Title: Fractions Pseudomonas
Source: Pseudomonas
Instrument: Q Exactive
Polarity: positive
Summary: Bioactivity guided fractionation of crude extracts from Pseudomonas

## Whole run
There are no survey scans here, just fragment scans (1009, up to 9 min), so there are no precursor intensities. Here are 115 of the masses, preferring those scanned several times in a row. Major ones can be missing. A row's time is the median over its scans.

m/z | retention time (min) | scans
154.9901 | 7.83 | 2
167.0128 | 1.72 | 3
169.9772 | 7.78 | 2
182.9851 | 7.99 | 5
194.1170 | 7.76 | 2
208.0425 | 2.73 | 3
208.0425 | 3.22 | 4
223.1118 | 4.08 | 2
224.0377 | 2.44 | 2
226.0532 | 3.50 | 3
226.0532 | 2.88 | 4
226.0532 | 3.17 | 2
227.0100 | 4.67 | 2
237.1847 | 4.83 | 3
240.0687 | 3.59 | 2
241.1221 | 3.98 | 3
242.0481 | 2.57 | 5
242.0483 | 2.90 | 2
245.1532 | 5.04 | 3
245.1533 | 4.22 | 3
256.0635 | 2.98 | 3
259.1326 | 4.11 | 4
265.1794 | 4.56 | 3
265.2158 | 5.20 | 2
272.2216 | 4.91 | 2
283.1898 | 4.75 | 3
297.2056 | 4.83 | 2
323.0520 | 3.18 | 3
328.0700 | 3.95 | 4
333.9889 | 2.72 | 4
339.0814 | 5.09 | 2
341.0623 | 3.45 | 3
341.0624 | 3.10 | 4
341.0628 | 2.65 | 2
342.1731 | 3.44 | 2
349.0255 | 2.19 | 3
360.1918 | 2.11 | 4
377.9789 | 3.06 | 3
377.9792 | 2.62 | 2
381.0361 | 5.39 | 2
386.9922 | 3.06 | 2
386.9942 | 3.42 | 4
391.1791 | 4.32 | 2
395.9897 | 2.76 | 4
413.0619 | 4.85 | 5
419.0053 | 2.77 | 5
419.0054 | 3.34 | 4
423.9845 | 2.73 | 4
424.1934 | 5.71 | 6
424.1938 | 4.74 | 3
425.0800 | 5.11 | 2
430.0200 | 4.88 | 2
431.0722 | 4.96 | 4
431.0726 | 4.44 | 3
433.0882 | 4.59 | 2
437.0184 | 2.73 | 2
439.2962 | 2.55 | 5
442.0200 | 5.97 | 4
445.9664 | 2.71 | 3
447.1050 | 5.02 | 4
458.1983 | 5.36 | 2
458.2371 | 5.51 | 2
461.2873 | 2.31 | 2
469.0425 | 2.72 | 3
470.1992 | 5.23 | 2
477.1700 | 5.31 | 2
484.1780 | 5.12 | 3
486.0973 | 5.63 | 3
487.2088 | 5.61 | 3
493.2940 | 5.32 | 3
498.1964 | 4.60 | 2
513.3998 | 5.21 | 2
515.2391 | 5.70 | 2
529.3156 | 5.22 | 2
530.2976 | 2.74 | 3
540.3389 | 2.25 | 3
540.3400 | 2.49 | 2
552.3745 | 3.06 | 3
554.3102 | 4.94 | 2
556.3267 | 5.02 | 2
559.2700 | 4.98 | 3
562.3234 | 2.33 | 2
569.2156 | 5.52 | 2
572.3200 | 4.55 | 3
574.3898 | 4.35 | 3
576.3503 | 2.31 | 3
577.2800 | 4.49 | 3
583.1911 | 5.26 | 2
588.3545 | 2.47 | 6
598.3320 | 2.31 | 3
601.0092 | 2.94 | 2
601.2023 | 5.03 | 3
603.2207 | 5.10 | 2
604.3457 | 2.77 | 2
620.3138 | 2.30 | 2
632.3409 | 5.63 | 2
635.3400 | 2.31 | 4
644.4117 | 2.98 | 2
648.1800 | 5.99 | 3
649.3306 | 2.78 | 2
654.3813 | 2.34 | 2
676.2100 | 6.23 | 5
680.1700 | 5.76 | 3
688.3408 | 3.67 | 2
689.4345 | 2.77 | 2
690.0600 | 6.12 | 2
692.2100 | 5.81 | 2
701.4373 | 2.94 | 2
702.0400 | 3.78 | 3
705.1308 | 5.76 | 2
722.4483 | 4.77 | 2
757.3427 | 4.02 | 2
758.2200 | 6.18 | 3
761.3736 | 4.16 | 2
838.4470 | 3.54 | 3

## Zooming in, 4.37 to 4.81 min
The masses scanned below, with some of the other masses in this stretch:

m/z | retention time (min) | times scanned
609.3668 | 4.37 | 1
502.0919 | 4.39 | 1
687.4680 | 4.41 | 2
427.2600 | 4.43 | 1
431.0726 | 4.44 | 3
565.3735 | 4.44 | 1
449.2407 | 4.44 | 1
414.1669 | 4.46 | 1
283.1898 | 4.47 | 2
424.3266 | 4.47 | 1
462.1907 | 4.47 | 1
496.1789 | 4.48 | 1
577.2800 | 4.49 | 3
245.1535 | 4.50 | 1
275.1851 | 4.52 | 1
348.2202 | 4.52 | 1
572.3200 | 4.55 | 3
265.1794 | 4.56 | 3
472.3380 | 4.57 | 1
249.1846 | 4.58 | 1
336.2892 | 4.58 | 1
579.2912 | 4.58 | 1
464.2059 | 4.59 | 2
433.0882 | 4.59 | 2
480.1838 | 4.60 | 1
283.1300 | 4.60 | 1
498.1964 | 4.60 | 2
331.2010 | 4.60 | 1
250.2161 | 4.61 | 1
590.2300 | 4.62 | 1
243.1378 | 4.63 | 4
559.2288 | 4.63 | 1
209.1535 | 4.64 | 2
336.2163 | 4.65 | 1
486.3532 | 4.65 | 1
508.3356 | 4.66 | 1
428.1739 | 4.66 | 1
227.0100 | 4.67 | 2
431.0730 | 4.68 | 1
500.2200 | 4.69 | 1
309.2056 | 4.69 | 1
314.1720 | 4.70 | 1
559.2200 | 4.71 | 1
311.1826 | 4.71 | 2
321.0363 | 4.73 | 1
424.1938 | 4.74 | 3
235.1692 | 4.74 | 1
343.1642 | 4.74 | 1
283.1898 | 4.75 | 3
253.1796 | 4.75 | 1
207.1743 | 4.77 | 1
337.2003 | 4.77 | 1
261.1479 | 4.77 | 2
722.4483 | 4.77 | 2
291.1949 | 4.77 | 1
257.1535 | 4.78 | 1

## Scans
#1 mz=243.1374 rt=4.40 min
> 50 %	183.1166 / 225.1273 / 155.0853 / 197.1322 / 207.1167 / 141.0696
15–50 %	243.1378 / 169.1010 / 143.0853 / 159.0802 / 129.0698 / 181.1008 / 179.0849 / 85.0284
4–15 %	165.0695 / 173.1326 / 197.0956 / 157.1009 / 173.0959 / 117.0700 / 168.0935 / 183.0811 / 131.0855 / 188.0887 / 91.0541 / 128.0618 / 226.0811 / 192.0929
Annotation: Composition C16H19O2+; not identified further.

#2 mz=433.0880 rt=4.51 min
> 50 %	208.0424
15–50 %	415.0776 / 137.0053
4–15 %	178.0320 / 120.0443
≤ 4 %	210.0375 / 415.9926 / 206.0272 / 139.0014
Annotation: Fragments: 415.0776 C20H19N2O4S2+, 208.0424 C10H10NO2S+, 178.0320 C9H8NOS+, 137.0053 C7H5OS+, 120.0443 C7H6NO+. Likely formula C20H20N2O5S2 ([M+H]+, ion C20H21N2O5S2+). Class: Phenols.

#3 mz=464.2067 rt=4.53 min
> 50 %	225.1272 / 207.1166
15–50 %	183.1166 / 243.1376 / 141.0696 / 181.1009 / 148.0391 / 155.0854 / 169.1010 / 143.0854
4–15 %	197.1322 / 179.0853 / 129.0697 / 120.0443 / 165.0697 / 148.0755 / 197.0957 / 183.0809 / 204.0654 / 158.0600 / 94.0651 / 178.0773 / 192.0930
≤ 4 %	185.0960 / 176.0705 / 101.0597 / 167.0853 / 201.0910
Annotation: Best ion formula, uncertain: C27H30NO6+.

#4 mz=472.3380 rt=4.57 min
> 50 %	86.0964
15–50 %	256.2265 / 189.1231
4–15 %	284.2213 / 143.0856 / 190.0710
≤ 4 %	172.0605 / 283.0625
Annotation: Small ions: 86.0964 C5H12N+. Ranked ion formulas (unconfirmed): C24H46N3O6+ 0.30. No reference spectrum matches.

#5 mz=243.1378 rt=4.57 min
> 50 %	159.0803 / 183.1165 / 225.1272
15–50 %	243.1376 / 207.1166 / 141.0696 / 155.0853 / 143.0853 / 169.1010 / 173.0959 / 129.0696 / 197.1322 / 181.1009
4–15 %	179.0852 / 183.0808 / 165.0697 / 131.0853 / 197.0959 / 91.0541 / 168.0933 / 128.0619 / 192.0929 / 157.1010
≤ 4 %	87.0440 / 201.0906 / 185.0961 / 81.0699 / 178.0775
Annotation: Composition C16H19O2+; not identified further.

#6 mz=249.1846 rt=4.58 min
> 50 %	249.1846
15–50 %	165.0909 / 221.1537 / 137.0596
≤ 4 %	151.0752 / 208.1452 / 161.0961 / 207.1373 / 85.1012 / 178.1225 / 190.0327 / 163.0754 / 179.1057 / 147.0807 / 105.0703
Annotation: Composition C16H25O2+; not identified further.

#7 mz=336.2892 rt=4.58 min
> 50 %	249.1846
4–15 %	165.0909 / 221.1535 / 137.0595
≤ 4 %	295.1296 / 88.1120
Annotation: Composition C21H38NO2+; not identified further.

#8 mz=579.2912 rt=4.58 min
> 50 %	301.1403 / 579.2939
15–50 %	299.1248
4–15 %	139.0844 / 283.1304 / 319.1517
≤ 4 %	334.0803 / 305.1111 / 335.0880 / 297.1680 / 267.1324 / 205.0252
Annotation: Best ion formula, uncertain: C32H44NaO8+.

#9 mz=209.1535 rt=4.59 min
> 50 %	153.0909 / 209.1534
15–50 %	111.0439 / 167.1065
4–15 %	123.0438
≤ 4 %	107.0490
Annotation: Composition C13H21O2+; not identified further. Class: Benzene and substituted derivatives.

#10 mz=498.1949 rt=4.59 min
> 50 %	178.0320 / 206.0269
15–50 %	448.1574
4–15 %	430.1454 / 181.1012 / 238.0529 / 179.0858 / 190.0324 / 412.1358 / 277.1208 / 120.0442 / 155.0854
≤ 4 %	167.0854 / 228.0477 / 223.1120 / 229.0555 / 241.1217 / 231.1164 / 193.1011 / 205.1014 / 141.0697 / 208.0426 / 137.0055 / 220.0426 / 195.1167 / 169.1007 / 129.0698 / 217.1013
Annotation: Best ion formula, uncertain: C27H32NO6S+. This ion alone may not settle the call.

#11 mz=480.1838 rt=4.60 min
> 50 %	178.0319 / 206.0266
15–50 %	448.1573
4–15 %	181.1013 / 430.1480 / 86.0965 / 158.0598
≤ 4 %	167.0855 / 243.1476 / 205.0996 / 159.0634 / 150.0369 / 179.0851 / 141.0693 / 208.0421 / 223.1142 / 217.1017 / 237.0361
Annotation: Mass differences fit CH4O to 448.1573. Peaks explained: 448.1573 C26H26NO4S+, 430.1480 C26H24NO3S+, 206.0266 C10H8NO2S+, 181.1013 C14H13+, 178.0319 C9H8NOS+, 86.0965 C5H12N+. Likely formula C27H29NO5S ([M+H]+, ion C27H30NO5S+).

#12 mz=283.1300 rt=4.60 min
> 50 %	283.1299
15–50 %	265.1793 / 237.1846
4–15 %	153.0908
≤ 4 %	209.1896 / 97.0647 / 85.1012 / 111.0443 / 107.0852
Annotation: Composition C16H20NaO3+; not identified further. This ion alone may not settle the call.

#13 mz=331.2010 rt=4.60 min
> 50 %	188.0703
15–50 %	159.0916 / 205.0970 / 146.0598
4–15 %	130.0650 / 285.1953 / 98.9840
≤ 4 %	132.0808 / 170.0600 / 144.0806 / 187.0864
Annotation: Putatively Trp-C8:0 (C19H26N2O3, [M+H]+): CCCCCCCC(=O)NC(Cc1c[nH]c2ccccc12)C(=O)O

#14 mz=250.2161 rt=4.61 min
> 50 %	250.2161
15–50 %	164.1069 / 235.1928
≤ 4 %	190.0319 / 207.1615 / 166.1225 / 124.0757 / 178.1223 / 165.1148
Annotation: Likely formula C16H27NO ([M+H]+, ion C16H28NO+).

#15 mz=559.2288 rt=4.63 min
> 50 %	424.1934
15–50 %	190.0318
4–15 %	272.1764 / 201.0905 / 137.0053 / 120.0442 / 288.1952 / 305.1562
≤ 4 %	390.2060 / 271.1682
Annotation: Fragment formulas: 424.1934 C25H30NO3S+, 288.1952 C18H26NO2+, 201.0905 C13H13O2+, 190.0318 C10H8NOS+, 137.0053 C7H5OS+, 120.0442 C7H6NO+. Best ion formula, uncertain: C29H39N2O5S2+.

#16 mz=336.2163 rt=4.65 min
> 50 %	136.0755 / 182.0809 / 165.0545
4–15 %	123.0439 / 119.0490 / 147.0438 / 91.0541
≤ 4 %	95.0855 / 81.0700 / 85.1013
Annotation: Fragments: 182.0809 C9H12NO3+, 136.0755 C8H10NO+. [M+H]+, C19H29NO4, CCCCCCCCCC(=O)NC(Cc1ccc(O)cc1)C(=O)O, C10:0 N-Acyl Tyrosine [level 2] A positional isomer or stereoisomer could give the same spectrum. (Organic acids and derivatives > Carboxylic acids and derivatives)

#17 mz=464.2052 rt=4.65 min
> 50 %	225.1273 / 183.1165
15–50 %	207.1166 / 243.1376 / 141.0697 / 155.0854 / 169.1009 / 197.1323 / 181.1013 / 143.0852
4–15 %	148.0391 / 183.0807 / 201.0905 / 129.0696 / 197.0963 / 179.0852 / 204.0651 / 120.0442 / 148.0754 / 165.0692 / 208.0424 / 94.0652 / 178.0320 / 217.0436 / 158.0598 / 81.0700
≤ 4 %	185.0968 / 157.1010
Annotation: Assigned ions: 243.1376 C16H19O2+, 225.1273 C16H17O+, 207.1166 C16H15+, 183.1165 C14H15+, 155.0854 C12H11+, 141.0697 C11H9+. Best ion formula, uncertain: C27H30NO6+.

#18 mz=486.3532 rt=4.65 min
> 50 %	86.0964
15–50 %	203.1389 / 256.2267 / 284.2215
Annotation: Likely formula C25H47N3O6 ([M+H]+, ion C25H48N3O6+).

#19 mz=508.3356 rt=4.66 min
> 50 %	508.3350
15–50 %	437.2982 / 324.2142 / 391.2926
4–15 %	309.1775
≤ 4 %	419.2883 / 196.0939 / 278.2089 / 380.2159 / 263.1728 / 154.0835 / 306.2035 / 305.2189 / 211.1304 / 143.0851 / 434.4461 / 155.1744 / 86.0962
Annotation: Elutes with scan 18, and together they fit one molecule, C25H47N3O6, as [M+H]+ there and [M+Na]+ here. So this ion is probably C25H47N3NaO6+.

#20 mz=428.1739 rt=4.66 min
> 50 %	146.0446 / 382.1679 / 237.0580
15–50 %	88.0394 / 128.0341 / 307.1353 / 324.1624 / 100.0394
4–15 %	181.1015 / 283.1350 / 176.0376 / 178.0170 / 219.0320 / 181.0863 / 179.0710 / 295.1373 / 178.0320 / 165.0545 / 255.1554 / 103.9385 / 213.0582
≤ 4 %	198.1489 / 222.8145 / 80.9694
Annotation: Mass differences fit CH2O2 to 382.1679. Best ion formula, uncertain: C20H30NO7S+.

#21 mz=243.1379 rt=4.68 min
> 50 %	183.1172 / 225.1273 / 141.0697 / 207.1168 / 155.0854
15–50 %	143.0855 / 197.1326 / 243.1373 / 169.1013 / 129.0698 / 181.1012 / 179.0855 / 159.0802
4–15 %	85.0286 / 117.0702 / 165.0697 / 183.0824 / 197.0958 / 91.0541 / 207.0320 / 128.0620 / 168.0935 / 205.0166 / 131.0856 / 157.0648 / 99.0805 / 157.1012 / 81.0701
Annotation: Peaks explained: 225.1273 C16H17O+, 183.1172 C14H15+. Composition C16H19O2+; not identified further.

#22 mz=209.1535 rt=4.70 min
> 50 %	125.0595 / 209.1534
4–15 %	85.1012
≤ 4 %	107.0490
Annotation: Likely formula C13H20O2 ([M+H]+, ion C13H21O2+).
Possible structures for C13H20O2 [M+H]+ (probability):
  0.13 2-Hexyl-5-methylresorcinol, CCCCCCc1c(O)cc(C)cc1O
  0.06 3-hexyl-5-methoxyphenol, CCCCCCc1cc(O)cc(OC)c1
  0.81 not listed

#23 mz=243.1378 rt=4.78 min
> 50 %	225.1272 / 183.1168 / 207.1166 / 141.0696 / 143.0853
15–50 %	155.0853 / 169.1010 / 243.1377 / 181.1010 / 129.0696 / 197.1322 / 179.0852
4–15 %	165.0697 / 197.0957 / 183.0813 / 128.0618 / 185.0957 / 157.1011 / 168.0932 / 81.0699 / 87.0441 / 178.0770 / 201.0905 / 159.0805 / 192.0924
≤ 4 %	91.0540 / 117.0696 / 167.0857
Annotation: Composition C16H19O2+; not identified further.

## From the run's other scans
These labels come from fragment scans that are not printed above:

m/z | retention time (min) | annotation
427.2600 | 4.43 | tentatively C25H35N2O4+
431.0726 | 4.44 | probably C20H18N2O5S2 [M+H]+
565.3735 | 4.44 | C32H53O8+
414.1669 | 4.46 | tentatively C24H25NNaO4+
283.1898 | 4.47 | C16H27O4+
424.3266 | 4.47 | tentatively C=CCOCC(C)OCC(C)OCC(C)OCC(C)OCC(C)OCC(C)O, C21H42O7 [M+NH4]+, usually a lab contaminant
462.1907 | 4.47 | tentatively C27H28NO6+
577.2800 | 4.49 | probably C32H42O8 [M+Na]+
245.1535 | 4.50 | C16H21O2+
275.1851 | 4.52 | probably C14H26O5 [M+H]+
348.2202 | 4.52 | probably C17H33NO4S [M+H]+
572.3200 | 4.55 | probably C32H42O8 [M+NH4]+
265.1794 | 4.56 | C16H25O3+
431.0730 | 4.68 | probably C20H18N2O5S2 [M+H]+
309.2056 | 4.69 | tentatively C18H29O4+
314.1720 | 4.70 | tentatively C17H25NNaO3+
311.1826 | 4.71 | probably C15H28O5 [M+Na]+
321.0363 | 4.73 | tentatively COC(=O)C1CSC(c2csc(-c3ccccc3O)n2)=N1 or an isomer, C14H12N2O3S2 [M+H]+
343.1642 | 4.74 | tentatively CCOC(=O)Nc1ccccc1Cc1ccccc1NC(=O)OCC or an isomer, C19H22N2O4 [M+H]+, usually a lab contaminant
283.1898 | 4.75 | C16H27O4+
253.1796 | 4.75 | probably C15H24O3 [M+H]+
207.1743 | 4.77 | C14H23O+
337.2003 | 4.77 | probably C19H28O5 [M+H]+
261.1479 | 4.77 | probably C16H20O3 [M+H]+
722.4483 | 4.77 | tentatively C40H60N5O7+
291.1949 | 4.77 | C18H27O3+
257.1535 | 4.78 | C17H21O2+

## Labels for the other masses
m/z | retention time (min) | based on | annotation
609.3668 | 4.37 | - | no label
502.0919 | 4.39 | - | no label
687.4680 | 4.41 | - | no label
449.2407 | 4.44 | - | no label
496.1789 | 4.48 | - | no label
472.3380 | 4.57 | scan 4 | no label
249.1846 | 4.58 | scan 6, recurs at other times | C16H25O2+ (perhaps background, or a peak's tail)
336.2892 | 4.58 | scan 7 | C21H38NO2+
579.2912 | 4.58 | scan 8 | tentatively C32H44NaO8+
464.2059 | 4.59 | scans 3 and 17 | tentatively C27H30NO6+
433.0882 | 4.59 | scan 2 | probably C20H20N2O5S2 [M+H]+
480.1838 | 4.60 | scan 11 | probably C27H29NO5S [M+H]+
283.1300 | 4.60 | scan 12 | probably C16H20NaO3+
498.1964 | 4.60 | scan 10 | tentatively C27H32NO6S+
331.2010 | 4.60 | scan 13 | putatively Trp-C8:0, C19H26N2O3 [M+H]+
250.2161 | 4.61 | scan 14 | probably C16H27NO [M+H]+
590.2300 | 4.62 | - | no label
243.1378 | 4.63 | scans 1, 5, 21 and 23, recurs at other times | C16H19O2+ (perhaps background, or a peak's tail)
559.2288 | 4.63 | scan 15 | tentatively C29H39N2O5S2+
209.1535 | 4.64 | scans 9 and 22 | probably C13H20O2 [M+H]+
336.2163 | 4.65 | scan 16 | putatively C10:0 N-Acyl Tyrosine, C19H29NO4 [M+H]+
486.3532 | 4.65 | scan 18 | probably C25H47N3O6 [M+H]+
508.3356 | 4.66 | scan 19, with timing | probably [M+Na]+ of the molecule that gives 486.3532 (C25H47N3O6)
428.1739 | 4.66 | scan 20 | tentatively C20H30NO7S+
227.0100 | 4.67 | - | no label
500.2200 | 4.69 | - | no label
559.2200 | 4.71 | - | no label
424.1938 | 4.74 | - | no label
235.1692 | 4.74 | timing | probably [M+H-H2O]+ of the molecule that gives 253.1796 (C15H24O3)

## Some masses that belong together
- At 4.65 min, 2 masses probably come from one molecule, C25H47N3O6: 486.3532 [M+H]+ and 508.3356 [M+Na]+.
- At 4.75 min, 2 masses probably come from one molecule, C15H24O3: 253.1796 [M+H]+ and 235.1692 [M+H-H2O]+.